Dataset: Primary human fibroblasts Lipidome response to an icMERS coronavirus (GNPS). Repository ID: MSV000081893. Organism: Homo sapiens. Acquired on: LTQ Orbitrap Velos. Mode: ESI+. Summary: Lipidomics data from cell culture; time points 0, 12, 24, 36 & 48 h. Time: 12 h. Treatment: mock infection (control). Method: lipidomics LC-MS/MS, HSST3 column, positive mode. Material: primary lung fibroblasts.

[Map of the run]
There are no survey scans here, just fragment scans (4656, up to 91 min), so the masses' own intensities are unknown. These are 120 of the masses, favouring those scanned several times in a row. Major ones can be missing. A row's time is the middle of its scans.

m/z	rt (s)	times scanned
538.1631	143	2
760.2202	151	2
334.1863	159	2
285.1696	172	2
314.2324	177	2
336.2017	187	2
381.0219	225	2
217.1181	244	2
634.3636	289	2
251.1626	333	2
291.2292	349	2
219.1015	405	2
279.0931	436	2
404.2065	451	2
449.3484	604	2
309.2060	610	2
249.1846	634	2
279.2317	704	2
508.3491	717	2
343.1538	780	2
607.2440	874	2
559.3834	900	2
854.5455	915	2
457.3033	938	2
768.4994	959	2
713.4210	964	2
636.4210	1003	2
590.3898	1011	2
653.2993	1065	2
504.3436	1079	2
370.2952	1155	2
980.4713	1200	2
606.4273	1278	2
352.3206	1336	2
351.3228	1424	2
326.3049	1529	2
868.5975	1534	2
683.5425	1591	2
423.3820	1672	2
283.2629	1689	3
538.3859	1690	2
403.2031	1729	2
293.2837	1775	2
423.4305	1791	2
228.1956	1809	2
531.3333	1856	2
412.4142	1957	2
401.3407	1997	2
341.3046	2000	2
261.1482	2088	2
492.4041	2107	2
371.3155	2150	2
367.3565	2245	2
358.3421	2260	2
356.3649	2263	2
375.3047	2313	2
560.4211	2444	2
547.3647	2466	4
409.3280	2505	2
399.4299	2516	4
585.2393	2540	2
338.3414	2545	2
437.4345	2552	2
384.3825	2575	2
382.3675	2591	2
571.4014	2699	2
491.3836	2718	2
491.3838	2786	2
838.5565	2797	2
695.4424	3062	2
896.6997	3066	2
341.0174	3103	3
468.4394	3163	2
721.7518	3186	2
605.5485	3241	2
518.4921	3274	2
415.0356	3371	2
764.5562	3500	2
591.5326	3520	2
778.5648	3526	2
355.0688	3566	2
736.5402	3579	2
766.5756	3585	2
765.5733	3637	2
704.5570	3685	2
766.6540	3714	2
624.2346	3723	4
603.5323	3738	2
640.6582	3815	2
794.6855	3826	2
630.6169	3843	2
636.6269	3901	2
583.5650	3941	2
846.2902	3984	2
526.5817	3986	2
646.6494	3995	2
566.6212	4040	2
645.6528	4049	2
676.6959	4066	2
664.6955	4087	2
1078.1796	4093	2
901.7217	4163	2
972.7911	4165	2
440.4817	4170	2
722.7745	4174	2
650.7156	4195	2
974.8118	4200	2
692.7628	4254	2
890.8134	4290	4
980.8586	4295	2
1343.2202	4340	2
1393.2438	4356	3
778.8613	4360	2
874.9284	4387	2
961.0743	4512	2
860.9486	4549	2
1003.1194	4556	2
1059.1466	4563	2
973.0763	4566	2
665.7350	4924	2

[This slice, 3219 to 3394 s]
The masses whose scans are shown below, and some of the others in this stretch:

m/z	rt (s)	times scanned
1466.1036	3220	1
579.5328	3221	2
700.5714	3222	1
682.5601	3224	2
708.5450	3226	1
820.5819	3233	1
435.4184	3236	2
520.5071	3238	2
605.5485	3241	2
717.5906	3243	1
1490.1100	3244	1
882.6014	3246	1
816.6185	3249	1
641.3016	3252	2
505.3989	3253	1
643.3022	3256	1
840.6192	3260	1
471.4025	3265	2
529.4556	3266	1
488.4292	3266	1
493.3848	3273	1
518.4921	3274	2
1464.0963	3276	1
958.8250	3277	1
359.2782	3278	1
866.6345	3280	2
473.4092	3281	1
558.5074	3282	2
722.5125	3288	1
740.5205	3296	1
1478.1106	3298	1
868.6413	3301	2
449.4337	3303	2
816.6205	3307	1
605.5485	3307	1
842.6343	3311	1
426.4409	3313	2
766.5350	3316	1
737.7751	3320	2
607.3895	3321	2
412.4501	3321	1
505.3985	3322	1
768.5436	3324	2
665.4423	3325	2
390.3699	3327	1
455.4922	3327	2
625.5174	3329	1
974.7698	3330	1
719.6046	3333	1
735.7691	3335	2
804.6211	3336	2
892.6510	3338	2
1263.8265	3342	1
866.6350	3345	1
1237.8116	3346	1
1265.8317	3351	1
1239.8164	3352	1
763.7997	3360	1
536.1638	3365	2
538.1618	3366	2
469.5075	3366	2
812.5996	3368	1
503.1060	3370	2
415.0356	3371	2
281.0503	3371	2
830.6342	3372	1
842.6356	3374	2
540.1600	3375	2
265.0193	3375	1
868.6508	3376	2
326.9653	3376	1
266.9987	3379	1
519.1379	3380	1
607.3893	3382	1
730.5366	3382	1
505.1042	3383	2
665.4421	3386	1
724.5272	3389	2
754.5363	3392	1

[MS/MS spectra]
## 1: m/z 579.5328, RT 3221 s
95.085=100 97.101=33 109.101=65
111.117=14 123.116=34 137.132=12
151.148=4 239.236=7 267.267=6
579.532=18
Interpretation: Tentative composition C37H71O4+.
Peaks:
579.532 = C37H71O4+ precursor
267.267 = C18H35O+
239.236 = C16H31O+
137.132 = C10H17+
123.116 = C9H15+
111.117 = C8H15+
109.101 = C8H13+
97.101 = C7H13+
95.085 = C7H11+

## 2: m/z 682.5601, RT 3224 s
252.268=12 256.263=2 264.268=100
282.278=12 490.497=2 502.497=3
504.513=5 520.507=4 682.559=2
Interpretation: C40H76NO7+; most likely C40H77NO8 as [M+H-H2O]+. No structure assigned. Class: Sphingolipids.
Peaks:
682.559 = C40H76NO7+ precursor
520.507 = C34H66NO2+
504.513 = C34H66NO+
282.278 = C18H36NO+
264.268 = C18H34N+
252.268 = C17H34N+

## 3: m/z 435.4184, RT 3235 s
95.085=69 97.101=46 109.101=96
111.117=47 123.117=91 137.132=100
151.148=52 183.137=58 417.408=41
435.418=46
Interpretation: Ion formula C29H55O2+; adduct and structure open.
Peaks:
435.418 = C29H55O2+ precursor
417.408 = C29H53O+ loss of H2O
183.137 = C11H19O2+
151.148 = C11H19+
137.132 = C10H17+
123.117 = C9H15+
111.117 = C8H15+
109.101 = C8H13+
97.101 = C7H13+
95.085 = C7H11+

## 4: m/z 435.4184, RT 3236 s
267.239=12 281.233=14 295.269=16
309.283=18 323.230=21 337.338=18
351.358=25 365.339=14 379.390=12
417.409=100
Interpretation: Tentative composition C29H55O2+. Much of the strong signal is not assigned to this ion.

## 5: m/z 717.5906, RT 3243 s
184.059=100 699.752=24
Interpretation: Tentative composition C40H82N2O6P+.

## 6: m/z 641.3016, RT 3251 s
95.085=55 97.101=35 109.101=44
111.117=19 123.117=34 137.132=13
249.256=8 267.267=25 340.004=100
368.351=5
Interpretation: Low-mass fragments fit 137.132 C10H17+, 123.117 C9H15+, 111.117 C8H15+, 109.101 C8H13+, 97.101 C7H13+, 95.085 C7H11+.

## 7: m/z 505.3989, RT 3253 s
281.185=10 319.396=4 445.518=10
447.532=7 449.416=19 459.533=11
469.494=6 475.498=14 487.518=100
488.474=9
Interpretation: Tentative composition C30H53N2O4+. This scan alone may not settle the call. Much of the strong signal is not assigned to this ion.

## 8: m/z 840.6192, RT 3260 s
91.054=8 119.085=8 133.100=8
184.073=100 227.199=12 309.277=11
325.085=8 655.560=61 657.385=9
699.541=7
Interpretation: Low-mass fragments fit 133.100 C10H13+, 119.085 C9H11+, 91.054 C7H7+.

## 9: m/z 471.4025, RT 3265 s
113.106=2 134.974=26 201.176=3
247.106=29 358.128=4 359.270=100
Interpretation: Ion formula C28H55O5+; adduct and structure open. This scan alone may not settle the call. Much of the strong signal is not assigned to this ion.

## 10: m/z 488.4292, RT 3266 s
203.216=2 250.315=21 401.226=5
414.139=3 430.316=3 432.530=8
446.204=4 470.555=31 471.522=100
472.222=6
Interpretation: Tentative composition C28H58NO5+. This ion alone may not settle the call. Much of the strong signal is not assigned to this ion.

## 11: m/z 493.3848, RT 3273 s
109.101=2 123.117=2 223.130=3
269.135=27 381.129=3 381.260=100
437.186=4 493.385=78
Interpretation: C28H54NaO5+; most likely C28H54O5 as [M+Na]+. No structure assigned.
Peaks:
493.385 = C28H54NaO5+ precursor
381.260 = C20H38NaO5+
269.135 = C12H22NaO5+
Candidates for C28H54O5 [M+Na]+, with the chance of each:
2-ethylhexyl 6-[6-(2-ethylhexoxy)-6-oxohexoxy]hexanoate, CCCCC(CC)COC(=O)CCCCCOCCCCCC(=O)OCC(CC)CCCC (0.21)
CCCCC(CC)COC(=O)CC(OCC(CC)CCCC)C(=O)OCC(CC)CCCC (in silico) (0.03)
something else (0.76)

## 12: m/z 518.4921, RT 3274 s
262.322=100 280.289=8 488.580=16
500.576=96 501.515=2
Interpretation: Ion formula C34H64NO2+; adduct and structure open. This scan alone may not settle the call. Much of the strong signal is not assigned to this ion.

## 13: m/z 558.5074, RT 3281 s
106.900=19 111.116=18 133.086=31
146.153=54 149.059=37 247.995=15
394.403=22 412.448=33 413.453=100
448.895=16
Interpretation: Tentative composition C33H68NO5+.

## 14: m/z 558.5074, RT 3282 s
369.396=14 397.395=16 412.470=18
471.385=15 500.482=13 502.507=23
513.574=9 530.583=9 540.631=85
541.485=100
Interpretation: Tentative composition C33H68NO5+. This scan alone may not settle the call.

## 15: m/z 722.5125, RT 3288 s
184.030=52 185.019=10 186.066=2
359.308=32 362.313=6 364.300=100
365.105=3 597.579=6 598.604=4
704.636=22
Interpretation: Tentative composition C41H73NO7P+. This scan alone may not settle the call.
Peaks:
364.300 = C26H38N+
185.019 = C4H10O6P+

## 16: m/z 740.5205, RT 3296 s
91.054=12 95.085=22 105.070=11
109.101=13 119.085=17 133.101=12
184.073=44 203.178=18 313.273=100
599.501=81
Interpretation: Ion formula C41H75NO8P+; adduct and structure open. Class: Glycerophospholipids.
Peaks:
599.501 = C39H67O4+
313.273 = C19H37O3+
203.178 = C15H23+
184.073 = C5H15NO4P+
133.101 = C10H13+
119.085 = C9H11+
109.101 = C8H13+
105.070 = C8H9+
95.085 = C7H11+
91.054 = C7H7+

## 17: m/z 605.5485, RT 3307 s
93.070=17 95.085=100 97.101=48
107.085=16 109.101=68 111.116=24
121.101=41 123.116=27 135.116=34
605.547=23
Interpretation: C39H73O4+; most likely C39H74O5 as [M+H-H2O]+. No structure assigned. Class: Glycerolipids.
Peaks:
605.547 = C39H73O4+ precursor
135.116 = C10H15+
123.116 = C9H15+
121.101 = C9H13+
111.116 = C8H15+
109.101 = C8H13+
107.085 = C8H11+
97.101 = C7H13+
95.085 = C7H11+
93.070 = C7H9+

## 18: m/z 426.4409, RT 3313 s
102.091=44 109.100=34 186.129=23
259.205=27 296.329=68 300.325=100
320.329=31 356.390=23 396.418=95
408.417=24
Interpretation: Low-mass fragments fit 109.100 C8H13+. Tentative formulas, best first: C26H56N3O+, score 0.13.

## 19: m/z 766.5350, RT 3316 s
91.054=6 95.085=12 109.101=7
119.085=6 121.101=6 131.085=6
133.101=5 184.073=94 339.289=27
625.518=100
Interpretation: Ion formula C43H77NO8P+; adduct and structure open. Class: Glycerophospholipids.
Peaks:
625.518 = C41H69O4+
339.289 = C21H39O3+
184.073 = C5H15NO4P+
133.101 = C10H13+
131.085 = C10H11+
121.101 = C9H13+
119.085 = C9H11+
109.101 = C8H13+
95.085 = C7H11+
91.054 = C7H7+

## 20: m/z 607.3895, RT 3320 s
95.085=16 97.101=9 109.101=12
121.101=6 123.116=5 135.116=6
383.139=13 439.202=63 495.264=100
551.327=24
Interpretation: C38H56O4P+; most likely C38H55O4P as [M+H]+. No structure assigned.
Peaks:
551.327 = C34H48O4P+ loss of C4H8
495.264 = C30H40O4P+
439.202 = C26H32O4P+
383.139 = C22H24O4P+
135.116 = C10H15+
123.116 = C9H15+
121.101 = C9H13+
109.101 = C8H13+
97.101 = C7H13+
95.085 = C7H11+
Candidates for C38H55O4P [M+H]+, with the chance of each:
CC(C)(C)c1ccc(OP(=O)(Oc2ccc(C(C)(C)C)cc2C(C)(C)C)Oc2ccc(C(C)(C)C)cc2C(C)(C)C)cc1 (in silico) (0.15)
(2-tert-butylphenyl) bis(2,4-ditert-butylphenyl) phosphate, CC(C)(C)c1ccc(OP(=O)(Oc2ccccc2C(C)(C)C)Oc2ccc(C(C)(C)C)cc2C(C)(C)C)c(C(C)(C)C)c1 (0.06)
something else (0.79)

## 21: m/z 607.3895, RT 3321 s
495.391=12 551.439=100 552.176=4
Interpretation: Tentative composition C38H56O4P+. This scan alone may not settle the call. Much of the strong signal is not assigned to this ion.

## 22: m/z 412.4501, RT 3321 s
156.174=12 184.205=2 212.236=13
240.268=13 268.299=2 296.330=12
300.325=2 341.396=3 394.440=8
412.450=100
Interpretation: C27H58NO+; most likely C27H57NO as [M+H]+. No structure assigned. Class: Organonitrogen compounds.
Peaks:
412.450 = C27H58NO+ precursor
394.440 = C27H56N+ loss of H2O
300.325 = C19H42NO+
296.330 = C20H42N+
268.299 = C18H38N+
240.268 = C16H34N+
212.236 = C14H30N+
184.205 = C12H26N+
156.174 = C10H22N+

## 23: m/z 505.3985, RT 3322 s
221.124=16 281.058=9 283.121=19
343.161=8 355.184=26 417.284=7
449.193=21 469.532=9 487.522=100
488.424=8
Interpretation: Likely siloxane background ion. This scan alone may not settle the call.

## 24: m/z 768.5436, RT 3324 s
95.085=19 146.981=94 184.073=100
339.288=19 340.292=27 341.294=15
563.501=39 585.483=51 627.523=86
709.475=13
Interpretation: Precursor loses C2H8NO4P to 627.523. Low-mass fragments fit 95.085 C7H11+.

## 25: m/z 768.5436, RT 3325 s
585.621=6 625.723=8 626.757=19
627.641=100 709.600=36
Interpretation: Tentative composition C41H80NNaO8P+. This scan alone may not settle the call. Much of the strong signal is not assigned to this ion.

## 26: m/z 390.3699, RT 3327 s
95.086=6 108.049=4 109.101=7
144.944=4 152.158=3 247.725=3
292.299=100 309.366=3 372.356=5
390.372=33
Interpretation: Tentative formulas, best first: C26H48NO+, score 0.85. Top candidate: [M+H]+ of C26H47NO. Under C26H48NO+: fragments: 292.299 C20H38N+, 109.101 C8H13+, 95.086 C7H11+.

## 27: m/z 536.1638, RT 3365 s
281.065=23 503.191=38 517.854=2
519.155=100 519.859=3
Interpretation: Likely siloxane background ion. This scan alone may not settle the call.

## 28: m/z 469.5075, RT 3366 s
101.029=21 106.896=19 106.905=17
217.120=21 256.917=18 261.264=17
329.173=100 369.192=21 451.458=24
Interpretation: Tentative composition C30H65N2O+. This scan alone may not settle the call.

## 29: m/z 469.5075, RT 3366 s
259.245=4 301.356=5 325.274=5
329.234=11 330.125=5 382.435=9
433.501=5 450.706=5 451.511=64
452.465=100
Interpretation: Tentative composition C30H65N2O+. This scan alone may not settle the call.

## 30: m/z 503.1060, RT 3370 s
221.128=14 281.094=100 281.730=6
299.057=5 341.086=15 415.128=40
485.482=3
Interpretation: Likely siloxane background ion. This scan alone may not settle the call.

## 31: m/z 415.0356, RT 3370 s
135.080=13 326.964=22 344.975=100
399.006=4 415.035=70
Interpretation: Likely inorganic or metal-containing ion. This scan alone may not settle the call.

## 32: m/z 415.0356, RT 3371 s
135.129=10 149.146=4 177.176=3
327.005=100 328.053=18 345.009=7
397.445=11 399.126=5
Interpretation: Likely inorganic or metal-containing ion. This scan alone may not settle the call.

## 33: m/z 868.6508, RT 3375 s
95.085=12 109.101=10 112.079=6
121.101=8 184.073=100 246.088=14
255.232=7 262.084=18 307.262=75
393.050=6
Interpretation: Low-mass fragments fit 121.101 C9H13+, 109.101 C8H13+, 95.085 C7H11+.

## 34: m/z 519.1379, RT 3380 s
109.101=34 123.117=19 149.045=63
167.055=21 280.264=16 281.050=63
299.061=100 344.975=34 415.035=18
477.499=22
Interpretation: Low-mass fragments fit 123.117 C9H15+, 109.101 C8H13+.

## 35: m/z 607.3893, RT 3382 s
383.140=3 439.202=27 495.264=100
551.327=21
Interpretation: C38H56O4P+; most likely C38H55O4P as [M+H]+. No structure assigned. Class: Organic phosphoric acids and derivatives.
Peaks:
551.327 = C34H48O4P+ loss of C4H8
495.264 = C30H40O4P+
439.202 = C26H32O4P+
Candidates for C38H55O4P [M+H]+, with the chance of each:
CC(C)(C)c1ccc(OP(=O)(Oc2ccc(C(C)(C)C)cc2C(C)(C)C)Oc2ccc(C(C)(C)C)cc2C(C)(C)C)cc1 (in silico) (0.16)
(2-tert-butylphenyl) bis(2,4-ditert-butylphenyl) phosphate, CC(C)(C)c1ccc(OP(=O)(Oc2ccccc2C(C)(C)C)Oc2ccc(C(C)(C)C)cc2C(C)(C)C)c(C(C)(C)C)c1 (0.04)
something else (0.80)

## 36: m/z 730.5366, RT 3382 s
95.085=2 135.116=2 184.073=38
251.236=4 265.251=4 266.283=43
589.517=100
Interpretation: Ion formula C40H77NO8P+; adduct and structure open. Class: Glycerophospholipids.
Peaks:
589.517 = C38H69O4+
266.283 = C18H36N+
265.251 = C18H33O+
251.236 = C17H31O+
184.073 = C5H15NO4P+

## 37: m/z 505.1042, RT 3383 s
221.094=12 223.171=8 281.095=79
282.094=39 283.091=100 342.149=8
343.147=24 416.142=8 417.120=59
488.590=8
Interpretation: Likely siloxane background ion. This scan alone may not settle the call.

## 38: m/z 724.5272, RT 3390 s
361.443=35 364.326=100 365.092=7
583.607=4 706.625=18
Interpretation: Tentatively the lipid PE 36:3 (C41H76NO8P, [M+H-H2O]+).

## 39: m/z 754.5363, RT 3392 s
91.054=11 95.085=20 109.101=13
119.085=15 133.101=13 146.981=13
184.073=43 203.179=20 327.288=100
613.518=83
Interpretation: Ion formula C42H77NO8P+; adduct and structure open. Class: Glycerophospholipids.
Peaks:
613.518 = C40H69O4+
327.288 = C20H39O3+
203.179 = C15H23+
184.073 = C5H15NO4P+
133.101 = C10H13+
119.085 = C9H11+
109.101 = C8H13+
95.085 = C7H11+
91.054 = C7H7+

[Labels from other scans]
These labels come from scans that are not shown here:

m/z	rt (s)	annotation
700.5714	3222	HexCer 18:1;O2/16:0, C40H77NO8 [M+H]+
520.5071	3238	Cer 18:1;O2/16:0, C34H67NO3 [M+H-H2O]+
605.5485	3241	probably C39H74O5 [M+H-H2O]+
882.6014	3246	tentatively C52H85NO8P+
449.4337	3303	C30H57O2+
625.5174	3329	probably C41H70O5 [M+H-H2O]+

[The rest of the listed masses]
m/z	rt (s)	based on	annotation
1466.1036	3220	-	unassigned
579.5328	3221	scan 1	tentatively C37H71O4+
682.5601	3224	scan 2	probably C40H77NO8 [M+H-H2O]+
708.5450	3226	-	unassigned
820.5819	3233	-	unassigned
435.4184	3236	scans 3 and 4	C29H55O2+
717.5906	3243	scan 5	tentatively C40H82N2O6P+
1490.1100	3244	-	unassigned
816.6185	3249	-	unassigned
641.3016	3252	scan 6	unassigned
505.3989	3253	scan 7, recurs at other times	tentatively C30H53N2O4+ (the spectrum may be mixed) (perhaps background, or a peak's tail)
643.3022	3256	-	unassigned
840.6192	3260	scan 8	unassigned
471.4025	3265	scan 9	probably C28H55O5+ (the spectrum may be mixed)
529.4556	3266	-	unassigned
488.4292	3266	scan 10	tentatively C28H58NO5+ (the spectrum may be mixed)
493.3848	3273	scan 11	probably C28H54O5 [M+Na]+
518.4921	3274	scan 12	probably C34H64NO2+ (the spectrum may be mixed)
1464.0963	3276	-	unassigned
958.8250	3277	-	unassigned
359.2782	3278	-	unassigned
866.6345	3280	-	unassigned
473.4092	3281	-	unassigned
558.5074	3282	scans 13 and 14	tentatively C33H68NO5+
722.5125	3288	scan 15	tentatively C41H73NO7P+
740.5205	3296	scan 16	C41H75NO8P+
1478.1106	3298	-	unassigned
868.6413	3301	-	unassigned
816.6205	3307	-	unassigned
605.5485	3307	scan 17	probably C39H74O5 [M+H-H2O]+
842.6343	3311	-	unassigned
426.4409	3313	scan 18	unassigned
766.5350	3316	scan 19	C43H77NO8P+
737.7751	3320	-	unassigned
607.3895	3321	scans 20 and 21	probably C38H55O4P [M+H]+
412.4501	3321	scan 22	probably C27H57NO [M+H]+
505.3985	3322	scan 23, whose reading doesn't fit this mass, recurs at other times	unassigned (perhaps background, or a peak's tail)
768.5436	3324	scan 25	tentatively C41H80NNaO8P+ (the spectrum may be mixed)
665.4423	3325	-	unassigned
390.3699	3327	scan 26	unassigned
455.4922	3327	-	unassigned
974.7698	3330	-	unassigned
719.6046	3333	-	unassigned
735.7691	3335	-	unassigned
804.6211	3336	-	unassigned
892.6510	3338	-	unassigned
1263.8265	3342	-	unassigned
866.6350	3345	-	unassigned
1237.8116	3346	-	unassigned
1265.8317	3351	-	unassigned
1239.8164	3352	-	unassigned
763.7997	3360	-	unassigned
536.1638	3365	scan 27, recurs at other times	probably a siloxane background ion (perhaps background, or a peak's tail)
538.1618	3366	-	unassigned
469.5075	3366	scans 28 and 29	tentatively C30H65N2O+
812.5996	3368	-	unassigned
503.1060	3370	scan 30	probably a siloxane background ion
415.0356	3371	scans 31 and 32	probably an inorganic or metal-containing ion
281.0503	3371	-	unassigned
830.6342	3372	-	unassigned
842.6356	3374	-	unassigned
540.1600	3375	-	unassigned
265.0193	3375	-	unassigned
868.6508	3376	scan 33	unassigned
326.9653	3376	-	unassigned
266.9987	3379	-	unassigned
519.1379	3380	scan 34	unassigned
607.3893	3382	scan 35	probably C38H55O4P [M+H]+
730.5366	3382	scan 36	C40H77NO8P+
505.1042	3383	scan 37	probably a siloxane background ion
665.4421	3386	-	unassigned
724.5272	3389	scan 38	tentatively PE 36:3, C41H76NO8P [M+H-H2O]+
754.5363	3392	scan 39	C42H77NO8P+